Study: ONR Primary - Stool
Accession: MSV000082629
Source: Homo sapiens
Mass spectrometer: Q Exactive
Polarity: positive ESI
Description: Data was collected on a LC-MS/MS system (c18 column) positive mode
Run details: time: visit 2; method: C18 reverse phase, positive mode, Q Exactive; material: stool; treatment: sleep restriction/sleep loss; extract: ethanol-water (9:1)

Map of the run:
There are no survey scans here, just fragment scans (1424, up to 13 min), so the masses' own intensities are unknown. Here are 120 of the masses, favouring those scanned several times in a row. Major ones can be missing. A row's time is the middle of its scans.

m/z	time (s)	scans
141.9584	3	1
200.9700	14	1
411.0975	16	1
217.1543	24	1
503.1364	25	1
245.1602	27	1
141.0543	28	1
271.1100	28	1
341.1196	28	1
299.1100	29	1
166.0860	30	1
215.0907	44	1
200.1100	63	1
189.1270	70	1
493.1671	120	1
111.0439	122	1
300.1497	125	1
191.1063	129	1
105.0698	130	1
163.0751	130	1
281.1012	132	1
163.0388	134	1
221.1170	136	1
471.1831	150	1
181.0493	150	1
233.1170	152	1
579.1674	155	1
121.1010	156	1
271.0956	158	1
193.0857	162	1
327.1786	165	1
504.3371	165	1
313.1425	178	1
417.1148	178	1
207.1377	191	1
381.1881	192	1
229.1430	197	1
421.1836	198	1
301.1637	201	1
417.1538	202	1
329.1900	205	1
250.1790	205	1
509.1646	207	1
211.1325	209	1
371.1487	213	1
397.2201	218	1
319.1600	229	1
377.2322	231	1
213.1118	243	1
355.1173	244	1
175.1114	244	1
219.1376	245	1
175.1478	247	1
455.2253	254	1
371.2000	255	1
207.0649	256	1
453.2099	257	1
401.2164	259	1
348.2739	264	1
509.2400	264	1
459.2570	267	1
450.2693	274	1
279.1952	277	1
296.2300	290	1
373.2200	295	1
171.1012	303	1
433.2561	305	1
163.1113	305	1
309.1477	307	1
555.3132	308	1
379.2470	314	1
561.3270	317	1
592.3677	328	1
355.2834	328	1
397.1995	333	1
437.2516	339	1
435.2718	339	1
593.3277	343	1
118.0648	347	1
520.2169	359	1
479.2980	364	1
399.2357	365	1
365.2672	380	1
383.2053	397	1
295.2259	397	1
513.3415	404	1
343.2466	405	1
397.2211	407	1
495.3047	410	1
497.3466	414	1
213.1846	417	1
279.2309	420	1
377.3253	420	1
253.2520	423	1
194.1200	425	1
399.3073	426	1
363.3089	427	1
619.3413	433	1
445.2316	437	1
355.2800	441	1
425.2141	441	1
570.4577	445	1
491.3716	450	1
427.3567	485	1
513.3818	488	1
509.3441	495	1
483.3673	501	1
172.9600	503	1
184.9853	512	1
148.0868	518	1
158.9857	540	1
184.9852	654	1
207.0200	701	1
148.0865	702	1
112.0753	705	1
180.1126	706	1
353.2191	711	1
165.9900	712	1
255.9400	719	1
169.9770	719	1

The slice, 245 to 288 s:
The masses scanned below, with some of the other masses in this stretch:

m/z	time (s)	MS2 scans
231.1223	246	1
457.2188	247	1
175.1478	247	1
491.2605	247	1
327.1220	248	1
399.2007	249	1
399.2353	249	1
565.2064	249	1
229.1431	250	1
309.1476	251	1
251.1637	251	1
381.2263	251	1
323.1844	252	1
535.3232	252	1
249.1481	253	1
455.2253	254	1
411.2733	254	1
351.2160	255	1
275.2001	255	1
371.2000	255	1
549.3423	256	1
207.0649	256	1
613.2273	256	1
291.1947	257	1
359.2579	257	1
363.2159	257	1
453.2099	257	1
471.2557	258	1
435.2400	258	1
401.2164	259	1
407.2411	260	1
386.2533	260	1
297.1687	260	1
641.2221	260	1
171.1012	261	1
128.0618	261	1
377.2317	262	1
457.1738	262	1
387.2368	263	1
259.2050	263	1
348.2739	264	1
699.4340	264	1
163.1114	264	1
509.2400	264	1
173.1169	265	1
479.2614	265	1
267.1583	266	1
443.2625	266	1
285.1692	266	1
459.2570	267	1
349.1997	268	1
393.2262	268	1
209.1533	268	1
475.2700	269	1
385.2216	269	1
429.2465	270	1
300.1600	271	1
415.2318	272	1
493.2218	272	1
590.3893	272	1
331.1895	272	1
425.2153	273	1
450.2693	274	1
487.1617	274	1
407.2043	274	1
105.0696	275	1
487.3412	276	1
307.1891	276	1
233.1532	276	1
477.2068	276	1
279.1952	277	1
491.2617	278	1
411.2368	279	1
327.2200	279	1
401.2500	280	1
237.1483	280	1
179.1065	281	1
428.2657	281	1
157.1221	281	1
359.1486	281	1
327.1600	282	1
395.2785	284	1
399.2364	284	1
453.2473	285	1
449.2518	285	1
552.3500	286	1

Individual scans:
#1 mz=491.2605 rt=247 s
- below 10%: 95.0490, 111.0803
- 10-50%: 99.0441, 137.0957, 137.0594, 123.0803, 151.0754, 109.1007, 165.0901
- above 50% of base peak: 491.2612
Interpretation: Best ion formula, uncertain: C25H40NaO8+. Confidence 0.57.
Peaks:
m/z 95.0490 C6H7O+
m/z 99.0441 C5H7O2+
m/z 109.1007 C8H13+
m/z 111.0803 C7H11O+
m/z 123.0803 C8H11O+
m/z 137.0594 C8H9O2+
m/z 137.0957 C9H13O+
m/z 151.0754 C9H11O2+
m/z 165.0901 C10H13O2+
m/z 491.2612 C25H40NaO8+ precursor

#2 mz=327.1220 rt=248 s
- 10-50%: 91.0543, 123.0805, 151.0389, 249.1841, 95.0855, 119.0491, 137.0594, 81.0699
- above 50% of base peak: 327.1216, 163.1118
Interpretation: Best ion formula, uncertain: C19H19O5+. Confidence 0.90.
Peaks:
m/z 81.0699 C6H9+
m/z 91.0543 C7H7+
m/z 95.0855 C7H11+
m/z 119.0491 C8H7O+
m/z 123.0805 C8H11O+
m/z 137.0594 C8H9O2+ (loss of C11H10O3)
m/z 151.0389 C8H7O3+ (loss of C11H12O2)
m/z 163.1118 C11H15O+ (loss of C8H4O4)
m/z 327.1216 C19H19O5+ precursor

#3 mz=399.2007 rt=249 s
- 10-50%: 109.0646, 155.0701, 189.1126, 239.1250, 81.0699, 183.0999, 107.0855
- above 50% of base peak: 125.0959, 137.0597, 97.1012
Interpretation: Best ion formula, uncertain: C20H31O8+. Confidence 0.61.
Peaks:
m/z 81.0699 C6H9+
m/z 97.1012 C7H13+
m/z 107.0855 C8H11+
m/z 109.0646 C7H9O+
m/z 125.0959 C8H13O+
m/z 137.0597 C8H9O2+
m/z 155.0701 C8H11O3+
m/z 189.1126 C9H17O4+
Possible structures for C20H30O8 [M+H]+ (probability):
O=C(O)C1CCCCC1C(=O)OCCCCOC(=O)C1CCCCC1C(=O)O, p=0.14
other, p=0.86

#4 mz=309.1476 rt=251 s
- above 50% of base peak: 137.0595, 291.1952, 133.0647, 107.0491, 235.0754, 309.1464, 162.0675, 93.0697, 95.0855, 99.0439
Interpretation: Best ion formula, uncertain: C20H21O3+. Confidence 0.56.
Peaks:
m/z 93.0697 C7H9+
m/z 95.0855 C7H11+
m/z 99.0439 C5H7O2+
m/z 107.0491 C7H7O+
m/z 133.0647 C9H9O+ (loss of C11H12O2)
m/z 137.0595 C8H9O2+ (loss of C12H12O)
m/z 162.0675 C10H10O2+•
m/z 235.0754 C16H11O2+ (loss of C4H10O)
m/z 309.1464 C20H21O3+ precursor

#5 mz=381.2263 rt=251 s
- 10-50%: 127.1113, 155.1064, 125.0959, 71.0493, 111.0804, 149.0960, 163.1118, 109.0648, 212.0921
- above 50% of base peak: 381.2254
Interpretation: Best ion formula, uncertain: C21H33O6+. A better scan would help confirm this. Confidence 0.71.
Peaks:
m/z 71.0493 C4H7O+
m/z 109.0648 C7H9O+
m/z 111.0804 C7H11O+
m/z 125.0959 C8H13O+
m/z 127.1113 C8H15O+
m/z 149.0960 C10H13O+
m/z 155.1064 C9H15O2+
m/z 163.1118 C11H15O+
m/z 381.2254 C21H33O6+ precursor

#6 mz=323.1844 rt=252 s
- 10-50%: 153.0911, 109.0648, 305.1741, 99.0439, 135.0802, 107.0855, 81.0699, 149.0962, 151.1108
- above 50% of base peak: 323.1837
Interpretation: Composition C18H27O5+; not identified further. A better scan would help confirm this. Confidence 0.95.
Peaks:
m/z 81.0699 C6H9+
m/z 99.0439 C5H7O2+
m/z 107.0855 C8H11+
m/z 109.0648 C7H9O+
m/z 135.0802 C9H11O+ (loss of C9H16O4)
m/z 149.0962 C10H13O+ (loss of C8H14O4)
m/z 151.1108 C10H15O+ (loss of C8H12O4)
m/z 153.0911 C9H13O2+ (loss of C9H14O3)
m/z 305.1741 C18H25O4+ (loss of H2O)
m/z 323.1837 C18H27O5+ precursor

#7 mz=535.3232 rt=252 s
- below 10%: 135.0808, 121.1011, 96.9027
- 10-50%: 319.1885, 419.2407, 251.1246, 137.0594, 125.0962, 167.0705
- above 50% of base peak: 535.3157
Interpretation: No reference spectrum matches. No formula scored well. Small ions: 167.0705 C9H11O3+, 135.0808 C9H11O+, 125.0962 C8H13O+, 121.1011 C9H13+.

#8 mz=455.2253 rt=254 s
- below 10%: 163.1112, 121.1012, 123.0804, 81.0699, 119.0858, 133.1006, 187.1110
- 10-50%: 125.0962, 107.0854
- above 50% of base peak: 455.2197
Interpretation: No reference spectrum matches. Formula candidates: C23H35O9+, score 0.26. Small ions: 133.1006 C10H13+, 125.0962 C8H13O+, 123.0804 C8H11O+, 121.1012 C9H13+, 119.0858 C9H11+, 107.0854 C8H11+, 81.0699 C6H9+.

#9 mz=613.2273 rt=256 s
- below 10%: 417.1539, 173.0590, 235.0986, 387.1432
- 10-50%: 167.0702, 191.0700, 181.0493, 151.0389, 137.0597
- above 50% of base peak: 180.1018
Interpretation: Ion C32H37O12+, likely [M+H]+ of C32H36O12; structure open. Confidence 0.84. Class: Furanoid lignans.
Peaks:
m/z 137.0597 C8H9O2+
m/z 151.0389 C8H7O3+
m/z 167.0702 C9H11O3+
m/z 173.0590 C11H9O2+
m/z 181.0493 C9H9O4+
m/z 191.0700 C11H11O3+
m/z 417.1539 C22H25O8+ (loss of C10H12O4)

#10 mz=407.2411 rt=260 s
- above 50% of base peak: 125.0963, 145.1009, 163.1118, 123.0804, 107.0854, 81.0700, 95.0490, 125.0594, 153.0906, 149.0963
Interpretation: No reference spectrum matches. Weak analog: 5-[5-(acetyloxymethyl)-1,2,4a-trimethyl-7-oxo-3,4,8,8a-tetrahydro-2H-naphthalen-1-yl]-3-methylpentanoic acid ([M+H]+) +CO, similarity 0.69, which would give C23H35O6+. Formula candidates: C23H35O6+, score 0.60. If right, neutral C23H34O6, [M+H]+. Assuming C23H35O6+: fragment formulas: 163.1118 C11H15O+, 153.0906 C9H13O2+, 149.0963 C10H13O+, 145.1009 C11H13+, 125.0963 C8H13O+, 125.0594 C7H9O2+, 123.0804 C8H11O+, 107.0854 C8H11+, 95.0490 C6H7O+, 81.0700 C6H9+.

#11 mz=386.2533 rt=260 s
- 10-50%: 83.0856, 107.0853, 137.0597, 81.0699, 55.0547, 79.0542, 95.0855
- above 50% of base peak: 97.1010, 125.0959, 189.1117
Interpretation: Best ion formula, uncertain: C20H36NO6+. Confidence 0.64.
Peaks:
m/z 55.0547 C4H7+
m/z 79.0542 C6H7+
m/z 81.0699 C6H9+
m/z 83.0856 C6H11+
m/z 95.0855 C7H11+
m/z 97.1010 C7H13+
m/z 107.0853 C8H11+
m/z 125.0959 C8H13O+
m/z 137.0597 C8H9O2+
m/z 189.1117 C9H17O4+ (loss of C11H19NO2)

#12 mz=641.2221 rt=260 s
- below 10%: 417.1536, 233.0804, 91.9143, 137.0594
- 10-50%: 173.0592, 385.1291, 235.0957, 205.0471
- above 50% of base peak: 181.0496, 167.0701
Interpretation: Best ion formula, uncertain: C33H37O13+. Confidence 0.57.
Peaks:
m/z 137.0594 C8H9O2+
m/z 167.0701 C9H11O3+
m/z 173.0592 C11H9O2+
m/z 181.0496 C9H9O4+
m/z 233.0804 C13H13O4+
m/z 235.0957 C13H15O4+
m/z 385.1291 C21H21O7+
m/z 417.1536 C22H25O8+

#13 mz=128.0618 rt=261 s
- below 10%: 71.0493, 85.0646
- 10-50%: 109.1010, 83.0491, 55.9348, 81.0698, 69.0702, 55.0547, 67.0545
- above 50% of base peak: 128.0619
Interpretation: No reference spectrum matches. No formula scored well. Small ions: 67.0545 C5H7+.

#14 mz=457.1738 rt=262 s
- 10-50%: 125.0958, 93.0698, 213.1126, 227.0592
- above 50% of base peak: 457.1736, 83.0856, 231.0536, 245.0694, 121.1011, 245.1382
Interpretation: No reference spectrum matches. Formula candidates: C19H29N4O7S+, score 0.15. Small ions: 125.0958 C8H13O+, 121.1011 C9H13+, 93.0698 C7H9+, 83.0856 C6H11+.

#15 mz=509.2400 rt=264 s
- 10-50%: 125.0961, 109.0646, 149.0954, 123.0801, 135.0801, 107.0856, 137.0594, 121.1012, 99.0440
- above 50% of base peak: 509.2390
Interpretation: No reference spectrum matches. No formula scored well. Small ions: 135.0801 C9H11O+, 125.0961 C8H13O+, 123.0801 C8H11O+, 121.1012 C9H13+, 109.0646 C7H9O+, 107.0856 C8H11+, 99.0440 C5H7O2+.

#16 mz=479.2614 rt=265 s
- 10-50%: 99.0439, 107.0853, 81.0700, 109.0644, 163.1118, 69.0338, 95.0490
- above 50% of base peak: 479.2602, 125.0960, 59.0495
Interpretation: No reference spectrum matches. Formula candidates: C26H39O8+, score 0.25. Small ions: 163.1118 C11H15O+, 125.0960 C8H13O+, 109.0644 C7H9O+, 107.0853 C8H11+, 99.0439 C5H7O2+, 95.0490 C6H7O+, 81.0700 C6H9+, 69.0338 C4H5O+, 59.0495 C3H7O+.

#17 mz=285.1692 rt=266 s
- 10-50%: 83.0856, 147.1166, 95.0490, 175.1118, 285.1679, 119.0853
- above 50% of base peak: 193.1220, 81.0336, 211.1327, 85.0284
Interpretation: Ion C15H25O5+, likely [M+H]+ of C15H24O5; structure open. Confidence 0.73. Class: Fatty Acyls.
Peaks:
m/z 81.0336 C5H5O+
m/z 83.0856 C6H11+
m/z 85.0284 C4H5O2+
m/z 95.0490 C6H7O+ (loss of C9H18O4)
m/z 119.0853 C9H11+ (loss of C6H14O5)
m/z 147.1166 C11H15+ (loss of C4H10O5)
m/z 175.1118 C12H15O+
m/z 193.1220 C12H17O2+ (loss of C3H8O3)
m/z 211.1327 C12H19O3+ (loss of C3H6O2)
m/z 285.1679 C15H25O5+ precursor
Possible structures for C15H24O5 [M+H]+ (probability):
O=C(CCCCCCCc1ccco1)OCC(O)CO (in silico), p=0.11
CCC=CCC1C(=O)CCC1CC(=O)OCC(O)CO, p=0.10
other, p=0.79

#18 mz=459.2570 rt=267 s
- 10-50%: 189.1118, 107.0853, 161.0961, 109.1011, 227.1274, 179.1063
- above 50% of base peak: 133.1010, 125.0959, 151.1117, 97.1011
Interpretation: Best ion formula, uncertain: C23H39O9+. Confidence 0.83.
Peaks:
m/z 97.1011 C7H13+
m/z 107.0853 C8H11+
m/z 109.1011 C8H13+
m/z 125.0959 C8H13O+
m/z 133.1010 C10H13+
m/z 151.1117 C10H15O+
m/z 161.0961 C11H13O+
m/z 179.1063 C11H15O2+
m/z 189.1118 C9H17O4+
m/z 227.1274 C12H19O4+

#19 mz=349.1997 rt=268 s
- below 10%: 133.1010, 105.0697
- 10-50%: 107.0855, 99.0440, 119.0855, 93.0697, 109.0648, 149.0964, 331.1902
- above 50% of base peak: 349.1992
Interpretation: Composition C20H29O5+; not identified further. A better scan would help confirm this. Confidence 0.97.
Peaks:
m/z 93.0697 C7H9+
m/z 99.0440 C5H7O2+
m/z 105.0697 C8H9+
m/z 107.0855 C8H11+
m/z 109.0648 C7H9O+
m/z 119.0855 C9H11+
m/z 133.1010 C10H13+
m/z 149.0964 C10H13O+
m/z 331.1902 C20H27O4+ (loss of H2O)
m/z 349.1992 C20H29O5+ precursor

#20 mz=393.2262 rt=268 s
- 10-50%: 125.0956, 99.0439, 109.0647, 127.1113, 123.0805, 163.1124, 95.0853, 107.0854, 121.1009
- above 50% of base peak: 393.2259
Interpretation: Best ion formula, uncertain: C20H34NaO6+. Confidence 0.78.
Peaks:
m/z 95.0853 C7H11+
m/z 99.0439 C5H7O2+
m/z 107.0854 C8H11+
m/z 109.0647 C7H9O+
m/z 121.1009 C9H13+
m/z 123.0805 C8H11O+
m/z 125.0956 C8H13O+
m/z 127.1113 C8H15O+
m/z 163.1124 C11H15O+
m/z 393.2259 C20H34NaO6+ precursor

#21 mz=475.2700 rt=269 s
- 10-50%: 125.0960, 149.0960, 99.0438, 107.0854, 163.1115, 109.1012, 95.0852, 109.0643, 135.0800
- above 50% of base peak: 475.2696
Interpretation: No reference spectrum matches. Formula candidates: C28H35N4O3+, score 0.09. Small ions: 163.1115 C11H15O+, 149.0960 C10H13O+, 135.0800 C9H11O+, 125.0960 C8H13O+, 109.1012 C8H13+, 107.0854 C8H11+, 99.0438 C5H7O2+, 95.0852 C7H11+.

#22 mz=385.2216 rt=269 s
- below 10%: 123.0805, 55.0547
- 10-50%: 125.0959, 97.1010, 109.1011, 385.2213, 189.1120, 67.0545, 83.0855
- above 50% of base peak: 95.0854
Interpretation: Ion C20H33O7+, likely [M+H]+ of C20H32O7; structure open. A better scan would help confirm this. Confidence 0.71.
Peaks:
m/z 55.0547 C4H7+
m/z 67.0545 C5H7+
m/z 83.0855 C6H11+
m/z 95.0854 C7H11+
m/z 97.1010 C7H13+
m/z 109.1011 C8H13+
m/z 123.0805 C8H11O+
m/z 125.0959 C8H13O+
m/z 189.1120 C9H17O4+ (loss of C11H16O3)
m/z 385.2213 C20H33O7+ precursor

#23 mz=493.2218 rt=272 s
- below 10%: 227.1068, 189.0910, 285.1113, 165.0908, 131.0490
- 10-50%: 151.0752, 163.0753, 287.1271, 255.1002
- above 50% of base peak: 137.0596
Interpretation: Best ion formula, uncertain: C29H33O7+. Confidence 0.81.
Peaks:
m/z 131.0490 C9H7O+
m/z 137.0596 C8H9O2+
m/z 151.0752 C9H11O2+
m/z 163.0753 C10H11O2+
m/z 165.0908 C10H13O2+
m/z 189.0910 C12H13O2+
m/z 227.1068 C15H15O2+
m/z 285.1113 C17H17O4+
m/z 287.1271 C17H19O4+

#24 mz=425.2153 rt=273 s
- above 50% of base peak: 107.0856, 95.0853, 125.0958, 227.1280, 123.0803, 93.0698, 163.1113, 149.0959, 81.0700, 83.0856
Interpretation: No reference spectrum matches. Formula candidates: C22H33O8+, score 0.52. Assuming C22H33O8+: peaks explained: 227.1280 C12H19O4+, 163.1113 C11H15O+, 149.0959 C10H13O+, 125.0958 C8H13O+, 123.0803 C8H11O+, 107.0856 C8H11+, 95.0853 C7H11+, 93.0698 C7H9+, 83.0856 C6H11+, 81.0700 C6H9+.

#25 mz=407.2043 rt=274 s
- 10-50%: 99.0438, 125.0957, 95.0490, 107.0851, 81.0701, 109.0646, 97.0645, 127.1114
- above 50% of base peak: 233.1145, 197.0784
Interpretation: Ion C20H32NaO7+, likely [M+Na]+ of C20H32O7; structure open. Confidence 0.79.
Peaks:
m/z 81.0701 C6H9+
m/z 95.0490 C6H7O+
m/z 97.0645 C6H9O+
m/z 99.0438 C5H7O2+
m/z 107.0851 C8H11+
m/z 109.0646 C7H9O+
m/z 125.0957 C8H13O+
m/z 127.1114 C8H15O+
m/z 197.0784 C8H14NaO4+
m/z 233.1145 C12H18NaO3+ (loss of C8H14O4)
Possible structures for C20H32O7 [M+Na]+ (probability):
CCC1CC(C)C(=O)C=CC=CC(O)C(C)OC(=O)CC(O)C(OC)C1O, p=0.10
CCC1C(O)C(C)C(=O)C=CC=CCC(C)OC(=O)CC(O)C(OC)C1O, p=0.08
other, p=0.82

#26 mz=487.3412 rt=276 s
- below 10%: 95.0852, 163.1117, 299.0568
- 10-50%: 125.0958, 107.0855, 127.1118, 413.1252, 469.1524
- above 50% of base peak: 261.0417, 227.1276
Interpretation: Composition C30H47O5+; not identified further. A better scan would help confirm this. Much of the strong signal is not assigned to this ion.

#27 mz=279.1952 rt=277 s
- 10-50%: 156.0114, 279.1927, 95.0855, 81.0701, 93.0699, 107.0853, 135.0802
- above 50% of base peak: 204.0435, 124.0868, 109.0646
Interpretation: Ion C17H27O3+, likely [M+H]+ of C17H26O3; structure open. Confidence 0.84.
Peaks:
m/z 81.0701 C6H9+ (loss of C11H18O3)
m/z 93.0699 C7H9+ (loss of C10H18O3)
m/z 95.0855 C7H11+ (loss of C10H16O3)
m/z 107.0853 C8H11+ (loss of C9H16O3)
m/z 109.0646 C7H9O+ (loss of C10H18O2)
m/z 135.0802 C9H11O+ (loss of C8H16O2)
m/z 279.1927 C17H27O3+ precursor

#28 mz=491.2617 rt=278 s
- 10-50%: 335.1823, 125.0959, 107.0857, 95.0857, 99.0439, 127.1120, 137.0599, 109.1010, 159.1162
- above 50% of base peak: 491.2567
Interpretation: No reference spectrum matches. Formula candidates: C25H40NaO8+, score 0.19. Small ions: 159.1162 C12H15+, 137.0599 C8H9O2+, 127.1120 C8H15O+, 125.0959 C8H13O+, 109.1010 C8H13+, 107.0857 C8H11+, 99.0439 C5H7O2+, 95.0857 C7H11+.

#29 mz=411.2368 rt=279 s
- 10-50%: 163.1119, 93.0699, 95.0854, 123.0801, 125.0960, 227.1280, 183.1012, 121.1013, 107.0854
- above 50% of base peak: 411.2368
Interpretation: Best ion formula, uncertain: C22H35O7+. This ion alone may not settle the call. Confidence 0.72.
Peaks:
m/z 93.0699 C7H9+
m/z 95.0854 C7H11+
m/z 107.0854 C8H11+
m/z 121.1013 C9H13+
m/z 123.0801 C8H11O+
m/z 125.0960 C8H13O+
m/z 163.1119 C11H15O+
m/z 183.1012 C10H15O3+
m/z 227.1280 C12H19O4+ (loss of C10H16O3)
m/z 411.2368 C22H35O7+ precursor

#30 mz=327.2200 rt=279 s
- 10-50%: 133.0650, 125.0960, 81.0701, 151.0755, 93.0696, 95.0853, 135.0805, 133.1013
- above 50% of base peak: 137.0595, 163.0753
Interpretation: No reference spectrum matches. No formula scored well. Small ions: 135.0805 C9H11O+, 133.1013 C10H13+, 125.0960 C8H13O+, 95.0853 C7H11+, 93.0696 C7H9+, 81.0701 C6H9+.

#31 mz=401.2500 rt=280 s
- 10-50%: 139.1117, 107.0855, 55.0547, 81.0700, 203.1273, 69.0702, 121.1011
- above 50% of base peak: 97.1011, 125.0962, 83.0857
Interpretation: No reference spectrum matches. No formula scored well. Small ions: 139.1117 C9H15O+, 125.0962 C8H13O+, 121.1011 C9H13+, 107.0855 C8H11+, 97.1011 C7H13+, 83.0857 C6H11+, 81.0700 C6H9+, 69.0702 C5H9+, 55.0547 C4H7+.

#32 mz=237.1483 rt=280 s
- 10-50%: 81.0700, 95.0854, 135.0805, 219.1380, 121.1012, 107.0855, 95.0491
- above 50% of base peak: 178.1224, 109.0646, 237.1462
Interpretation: Composition C14H21O3+; not identified further. Confidence 1.00.
Peaks:
m/z 81.0700 C6H9+ (loss of C8H12O3)
m/z 95.0491 C6H7O+ (loss of C8H14O2)
m/z 95.0854 C7H11+ (loss of C7H10O3)
m/z 107.0855 C8H11+ (loss of C6H10O3)
m/z 109.0646 C7H9O+ (loss of C7H12O2)
m/z 121.1012 C9H13+ (loss of C5H8O3)
m/z 135.0805 C9H11O+ (loss of C5H10O2)
m/z 219.1380 C14H19O2+ (loss of H2O)
m/z 237.1462 C14H21O3+ precursor

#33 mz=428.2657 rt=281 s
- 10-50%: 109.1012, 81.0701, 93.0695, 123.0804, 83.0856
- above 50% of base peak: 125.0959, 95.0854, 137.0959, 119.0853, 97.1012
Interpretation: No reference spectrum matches. No formula scored well. Small ions: 137.0959 C9H13O+, 125.0959 C8H13O+, 123.0804 C8H11O+, 119.0853 C9H11+, 109.1012 C8H13+, 97.1012 C7H13+, 95.0854 C7H11+, 93.0695 C7H9+, 83.0856 C6H11+, 81.0701 C6H9+.

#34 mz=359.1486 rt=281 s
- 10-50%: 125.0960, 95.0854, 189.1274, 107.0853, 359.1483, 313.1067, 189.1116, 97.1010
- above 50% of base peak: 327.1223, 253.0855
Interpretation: Best ion formula, uncertain: C20H23O6+. Confidence 0.88.
Peaks:
m/z 95.0854 C7H11+
m/z 97.1010 C7H13+
m/z 107.0853 C8H11+
m/z 125.0960 C8H13O+
m/z 189.1116 C9H17O4+ (loss of C11H6O2)
m/z 189.1274 C13H17O+ (loss of C7H6O5)
m/z 253.0855 C16H13O3+ (loss of C4H10O3)
m/z 313.1067 C18H17O5+ (loss of C2H6O)
m/z 327.1223 C19H19O5+ (loss of CH4O)
m/z 359.1483 C20H23O6+ precursor
Possible structures for C20H22O6 [M+H]+ (probability):
pinoresinol, COc1cc(C2OCC3C(c4ccc(O)c(OC)c4)OCC23)ccc1O, p=0.08
Columbin, CC12CC(c3ccoc3)OC(=O)C1CCC1(C)C2C2C=CC1(O)C(=O)O2, p=0.05
other, p=0.87

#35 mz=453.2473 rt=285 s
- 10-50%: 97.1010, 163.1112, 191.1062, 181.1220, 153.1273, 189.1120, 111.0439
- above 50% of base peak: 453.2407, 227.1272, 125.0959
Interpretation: Possibly a dimer of the ion at 227.1272. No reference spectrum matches. Formula candidates: C24H37O8+, score 0.85. Assuming C24H37O8+: peaks explained: 227.1272 C12H19O4+, 191.1062 C12H15O2+, 189.1120 C9H17O4+, 181.1220 C11H17O2+, 163.1112 C11H15O+, 153.1273 C10H17O+, 125.0959 C8H13O+, 111.0439 C6H7O2+, 97.1010 C7H13+.

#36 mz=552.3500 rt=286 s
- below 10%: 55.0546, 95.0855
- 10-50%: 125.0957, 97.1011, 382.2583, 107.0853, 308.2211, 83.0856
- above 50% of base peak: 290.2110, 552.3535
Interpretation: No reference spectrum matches. Formula candidates: C30H50NO8+, score 0.14. Small ions: 125.0957 C8H13O+, 107.0853 C8H11+, 97.1011 C7H13+, 95.0855 C7H11+, 83.0856 C6H11+, 55.0546 C4H7+.

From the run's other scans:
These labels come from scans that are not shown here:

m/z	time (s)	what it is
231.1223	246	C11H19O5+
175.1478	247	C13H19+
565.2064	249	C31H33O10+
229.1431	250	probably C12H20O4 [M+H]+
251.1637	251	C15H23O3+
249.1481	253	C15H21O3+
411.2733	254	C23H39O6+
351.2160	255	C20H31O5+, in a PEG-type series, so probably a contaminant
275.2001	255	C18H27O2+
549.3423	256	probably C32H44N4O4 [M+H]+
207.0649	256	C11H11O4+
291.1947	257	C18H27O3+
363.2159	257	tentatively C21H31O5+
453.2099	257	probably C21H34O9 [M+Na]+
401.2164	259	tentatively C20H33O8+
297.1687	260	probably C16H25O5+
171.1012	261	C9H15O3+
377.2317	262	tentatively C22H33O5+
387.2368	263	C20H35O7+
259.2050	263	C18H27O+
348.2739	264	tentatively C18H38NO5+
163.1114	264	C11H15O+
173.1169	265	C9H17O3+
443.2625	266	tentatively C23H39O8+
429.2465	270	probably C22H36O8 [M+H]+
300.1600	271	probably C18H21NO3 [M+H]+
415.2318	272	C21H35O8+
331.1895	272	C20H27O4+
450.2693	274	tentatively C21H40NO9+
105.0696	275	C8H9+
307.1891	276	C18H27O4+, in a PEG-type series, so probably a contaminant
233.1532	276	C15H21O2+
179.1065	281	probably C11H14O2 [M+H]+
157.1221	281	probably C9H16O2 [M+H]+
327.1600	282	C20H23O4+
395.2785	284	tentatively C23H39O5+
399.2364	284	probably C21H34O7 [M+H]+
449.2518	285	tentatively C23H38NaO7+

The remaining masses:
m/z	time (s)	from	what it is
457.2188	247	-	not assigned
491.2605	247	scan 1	tentatively C25H40NaO8+
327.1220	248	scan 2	tentatively C19H19O5+
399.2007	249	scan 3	tentatively C20H31O8+
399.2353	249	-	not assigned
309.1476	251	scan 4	tentatively C20H21O3+
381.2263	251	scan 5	tentatively C21H33O6+
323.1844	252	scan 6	probably C18H27O5+
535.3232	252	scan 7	not assigned
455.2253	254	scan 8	not assigned
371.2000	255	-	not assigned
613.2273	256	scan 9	probably C32H36O12 [M+H]+
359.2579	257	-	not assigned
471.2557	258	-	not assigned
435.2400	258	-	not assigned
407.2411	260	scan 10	not assigned
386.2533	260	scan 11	tentatively C20H36NO6+
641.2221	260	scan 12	tentatively C33H37O13+
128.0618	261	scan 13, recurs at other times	not assigned (perhaps background, or a peak's tail)
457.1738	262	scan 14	not assigned
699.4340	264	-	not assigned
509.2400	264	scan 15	not assigned
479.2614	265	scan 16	not assigned
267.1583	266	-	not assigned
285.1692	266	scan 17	probably C15H24O5 [M+H]+
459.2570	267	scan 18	tentatively C23H39O9+
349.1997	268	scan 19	probably C20H29O5+
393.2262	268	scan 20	tentatively C20H34NaO6+
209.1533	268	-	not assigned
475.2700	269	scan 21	not assigned
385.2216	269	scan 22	probably C20H32O7 [M+H]+
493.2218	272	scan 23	tentatively C29H33O7+
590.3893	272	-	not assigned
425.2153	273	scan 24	not assigned
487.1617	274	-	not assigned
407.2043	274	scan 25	probably C20H32O7 [M+Na]+
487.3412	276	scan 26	probably C30H47O5+ (the spectrum may be mixed)
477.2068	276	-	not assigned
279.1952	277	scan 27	probably C17H26O3 [M+H]+
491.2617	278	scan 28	not assigned
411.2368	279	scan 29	tentatively C22H35O7+
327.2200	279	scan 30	not assigned
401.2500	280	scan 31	not assigned
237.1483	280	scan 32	C14H21O3+
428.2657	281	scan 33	not assigned
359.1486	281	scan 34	tentatively C20H23O6+
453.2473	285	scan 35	not assigned
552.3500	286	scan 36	not assigned